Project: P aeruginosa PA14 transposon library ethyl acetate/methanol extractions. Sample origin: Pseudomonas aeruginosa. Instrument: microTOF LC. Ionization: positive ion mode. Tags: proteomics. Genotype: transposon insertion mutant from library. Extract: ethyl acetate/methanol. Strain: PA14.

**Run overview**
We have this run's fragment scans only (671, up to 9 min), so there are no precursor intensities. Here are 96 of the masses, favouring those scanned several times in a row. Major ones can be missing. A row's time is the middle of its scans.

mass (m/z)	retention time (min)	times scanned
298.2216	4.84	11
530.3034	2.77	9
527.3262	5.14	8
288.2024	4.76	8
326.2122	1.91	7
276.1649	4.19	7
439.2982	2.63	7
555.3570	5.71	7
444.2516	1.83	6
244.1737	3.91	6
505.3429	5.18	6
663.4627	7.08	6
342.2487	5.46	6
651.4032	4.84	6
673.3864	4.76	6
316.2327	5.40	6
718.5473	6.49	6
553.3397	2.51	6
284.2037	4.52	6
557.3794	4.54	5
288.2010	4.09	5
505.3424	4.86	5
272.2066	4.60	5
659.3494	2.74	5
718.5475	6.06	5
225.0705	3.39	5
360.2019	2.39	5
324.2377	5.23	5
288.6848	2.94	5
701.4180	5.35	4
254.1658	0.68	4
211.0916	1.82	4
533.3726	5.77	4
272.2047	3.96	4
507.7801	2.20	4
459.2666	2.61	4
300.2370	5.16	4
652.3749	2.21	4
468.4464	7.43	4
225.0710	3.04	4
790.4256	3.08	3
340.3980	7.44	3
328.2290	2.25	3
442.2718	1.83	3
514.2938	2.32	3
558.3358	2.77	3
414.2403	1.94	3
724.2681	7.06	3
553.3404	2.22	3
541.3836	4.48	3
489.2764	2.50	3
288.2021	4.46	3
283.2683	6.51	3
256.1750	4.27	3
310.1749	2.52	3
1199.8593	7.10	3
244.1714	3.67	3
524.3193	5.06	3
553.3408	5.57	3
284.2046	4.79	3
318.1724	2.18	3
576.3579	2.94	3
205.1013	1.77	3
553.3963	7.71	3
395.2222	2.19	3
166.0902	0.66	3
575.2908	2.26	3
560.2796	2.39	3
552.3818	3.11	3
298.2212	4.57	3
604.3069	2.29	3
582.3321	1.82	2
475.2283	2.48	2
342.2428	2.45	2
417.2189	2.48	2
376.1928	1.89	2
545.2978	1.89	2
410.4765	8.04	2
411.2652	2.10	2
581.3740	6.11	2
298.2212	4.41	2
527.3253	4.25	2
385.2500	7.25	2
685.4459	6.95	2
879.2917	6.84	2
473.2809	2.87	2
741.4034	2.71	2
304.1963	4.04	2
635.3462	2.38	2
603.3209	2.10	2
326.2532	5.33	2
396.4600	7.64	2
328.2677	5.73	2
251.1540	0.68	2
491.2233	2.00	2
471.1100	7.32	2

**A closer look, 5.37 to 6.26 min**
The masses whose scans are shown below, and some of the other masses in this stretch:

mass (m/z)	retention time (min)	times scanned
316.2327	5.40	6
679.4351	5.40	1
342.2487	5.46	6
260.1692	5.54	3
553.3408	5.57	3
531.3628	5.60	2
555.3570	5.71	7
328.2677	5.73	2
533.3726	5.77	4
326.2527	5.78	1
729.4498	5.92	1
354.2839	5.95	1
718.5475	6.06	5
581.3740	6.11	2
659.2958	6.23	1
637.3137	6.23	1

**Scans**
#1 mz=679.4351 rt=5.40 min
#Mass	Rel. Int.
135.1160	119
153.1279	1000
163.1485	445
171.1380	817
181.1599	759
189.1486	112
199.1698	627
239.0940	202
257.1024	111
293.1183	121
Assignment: [M+H]+ of C34H62O13; a weak lead is CCCCCCCCCC(CC(=O)OC(CCCCCCC)CC(=O)O)OC1OC(C)C(O)C(O)C1OC1OC(C)C(O)C(O)C1O or something close to it.
Annotated peaks:
m/z 135.1160 C10H15+
m/z 153.1279 C10H17O+
m/z 163.1485 C12H19+
m/z 171.1380 C10H19O2+
m/z 181.1599 C12H21O+
m/z 189.1486 C10H21O3+
m/z 199.1698 C12H23O2+
m/z 239.0940 C12H15O5+
m/z 257.1024 C12H17O6+
m/z 293.1183 C19H17O3+
Possible structures for C34H62O13 [M+H]+ (probability):
CCCCCCCCCC(CC(=O)OC(CCCCCCC)CC(=O)O)OC1OC(C)C(O)C(O)C1OC1OC(C)C(O)C(O)C1O: 18%
CCCCCCCCCC(CC(=O)O)OC(=O)CC(CCCCCCC)OC1OC(C)C(O)C(O)C1OC1OC(C)C(O)C(O)C1O: 14%
none of these: 68%

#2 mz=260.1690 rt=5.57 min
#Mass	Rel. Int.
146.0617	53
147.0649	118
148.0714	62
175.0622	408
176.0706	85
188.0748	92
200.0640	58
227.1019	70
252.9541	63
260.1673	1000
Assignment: Reads as calcium adduct ion (CaC15H26N+). This scan alone may not settle the call.

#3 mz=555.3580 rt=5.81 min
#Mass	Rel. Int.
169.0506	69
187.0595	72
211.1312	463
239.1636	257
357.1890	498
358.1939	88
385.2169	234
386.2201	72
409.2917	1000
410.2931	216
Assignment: [M+Na]+ of C28H52O9; a weak lead is CCCCCCCCCC(CC(=O)O)OC(=O)CC(CCCCCCC)OC1OC(C)C(O)C(O)C1O or something close to it.
Annotated peaks:
m/z 169.0506 C8H9O4+
m/z 385.2169 C18H34NaO7+
m/z 409.2917 C22H42NaO5+
Possible structures for C28H52O9 [M+Na]+ (probability):
CCCCCCCCCC(CC(=O)O)OC(=O)CC(CCCCCCC)OC1OC(C)C(O)C(O)C1O: 40%
CCCCCCCCCC(CC(=O)OC(CCCCCCC)CC(=O)O)OC1OC(C)C(O)C(O)C1O: 15%
none of these: 45%

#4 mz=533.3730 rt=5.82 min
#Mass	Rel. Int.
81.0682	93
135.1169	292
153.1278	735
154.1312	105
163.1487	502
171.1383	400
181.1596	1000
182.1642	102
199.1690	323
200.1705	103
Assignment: Comes out with scan 3, and the two masses fit one molecule, C28H52O9, as [M+Na]+ there and [M+H]+ here. From this scan alone: [M+H]+ of C28H52O9; a weak lead is CCCCCCCCCC(CC(=O)OC(CCCCCCC)CC(=O)O)OC1OC(C)C(O)C(O)C1O or something close to it. Likely class: Fatty Acyls.
Annotated peaks:
m/z 81.0682 C6H9+
m/z 135.1169 C10H15+
m/z 153.1278 C10H17O+
m/z 163.1487 C12H19+
m/z 171.1383 C10H19O2+
m/z 181.1596 C12H21O+
m/z 199.1690 C12H23O2+
Possible structures for C28H52O9 [M+H]+ (probability):
CCCCCCCCCC(CC(=O)OC(CCCCCCC)CC(=O)O)OC1OC(C)C(O)C(O)C1O: 26%
CCCCCCCCCC(CC(=O)O)OC(=O)CC(CCCCCCC)OC1OC(C)C(O)C(O)C1O: 18%
none of these: 56%

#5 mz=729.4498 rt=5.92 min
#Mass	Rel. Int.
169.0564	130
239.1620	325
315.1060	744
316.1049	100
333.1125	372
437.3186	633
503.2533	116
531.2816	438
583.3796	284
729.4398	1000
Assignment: C36H66NaO13+; most likely C36H66O13 as [M+Na]+. No structure assigned. This scan alone may not settle the call.
Annotated peaks:
m/z 437.3186 C24H46NaO5+
m/z 503.2533 C24H39O11+
m/z 583.3796 C30H56NaO9+
m/z 729.4398 C36H66NaO13+ (precursor)
Possible structures for C36H66O13 [M+Na]+ (probability):
CCCCCCCCCCCC(CC(=O)OC(CCCCCCC)CC(=O)O)OC1OC(C)C(O)C(O)C1OC1OC(C)C(O)C(O)C1O (in silico): 14%
none of these: 86%

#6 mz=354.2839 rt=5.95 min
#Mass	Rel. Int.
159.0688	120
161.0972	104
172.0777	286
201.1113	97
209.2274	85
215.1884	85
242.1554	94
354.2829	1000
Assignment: Best ion formula, uncertain: C24H36NO+. This scan alone may not settle the call.

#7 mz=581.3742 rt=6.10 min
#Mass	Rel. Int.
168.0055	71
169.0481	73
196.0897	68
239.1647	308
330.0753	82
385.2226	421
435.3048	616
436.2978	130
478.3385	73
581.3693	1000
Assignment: C30H54NaO9+; most likely C30H54O9 as [M+Na]+. No structure assigned. This scan alone may not settle the call.
Annotated peaks:
m/z 239.1647 C14H23O3+
m/z 435.3048 C24H44NaO5+
m/z 581.3693 C30H54NaO9+ (precursor)
Possible structures for C30H54O9 [M+Na]+ (probability):
CCCCCCCC=CC(CC(=O)O)OC(=O)CC(CCCCCCCCC)OC1OC(C)C(O)C(O)C1O (in silico): 11%
CCCCCCC=CCCCC(CC(=O)OC(CCCCCCC)CC(=O)O)OC1OC(C)C(O)C(O)C1O: 4%
none of these: 85%

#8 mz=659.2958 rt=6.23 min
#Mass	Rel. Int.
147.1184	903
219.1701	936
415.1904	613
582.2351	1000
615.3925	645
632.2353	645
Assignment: Best ion formula, uncertain: C33H50NaO8P2+. This ion alone may not settle the call.
Annotated peaks:
m/z 147.1184 C11H15+
m/z 219.1701 C13H24NaO+

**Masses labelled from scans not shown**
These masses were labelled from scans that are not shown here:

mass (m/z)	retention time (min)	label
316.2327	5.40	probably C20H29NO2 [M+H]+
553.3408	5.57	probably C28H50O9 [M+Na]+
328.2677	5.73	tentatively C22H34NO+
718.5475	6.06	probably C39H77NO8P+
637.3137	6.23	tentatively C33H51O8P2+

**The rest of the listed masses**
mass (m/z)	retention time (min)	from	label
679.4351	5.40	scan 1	tentatively CCCCCCCCCC(CC(=O)OC(CCCCCCC)CC(=O)O)OC1OC(C)C(O)C(O)C1OC1OC(C)C(O)C(O)C1O or an isomer, C34H62O13 [M+H]+
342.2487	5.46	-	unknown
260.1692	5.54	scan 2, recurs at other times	probably a calcium adduct ion (perhaps background, or a peak's tail)
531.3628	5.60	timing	probably [M+H]+ of the molecule that gives 553.3408 (C28H50O9)
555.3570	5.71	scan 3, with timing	tentatively CCCCCCCCCC(CC(=O)O)OC(=O)CC(CCCCCCC)OC1OC(C)C(O)C(O)C1O or an isomer, C28H52O9 [M+Na]+, though it may just be [M+Na]+ of the molecule that gives 533.3726 (C28H52O9)
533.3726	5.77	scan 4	tentatively CCCCCCCCCC(CC(=O)OC(CCCCCCC)CC(=O)O)OC1OC(C)C(O)C(O)C1O or an isomer, C28H52O9 [M+H]+
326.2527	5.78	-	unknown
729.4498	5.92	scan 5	probably C36H66O13 [M+Na]+
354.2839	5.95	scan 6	tentatively C24H36NO+
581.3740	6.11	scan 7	probably C30H54O9 [M+Na]+
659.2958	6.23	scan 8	tentatively C33H50NaO8P2+

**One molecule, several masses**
- At 5.57 min, 2 masses probably come from one molecule, C28H50O9: 553.3408 [M+Na]+ and 531.3628 [M+H]+.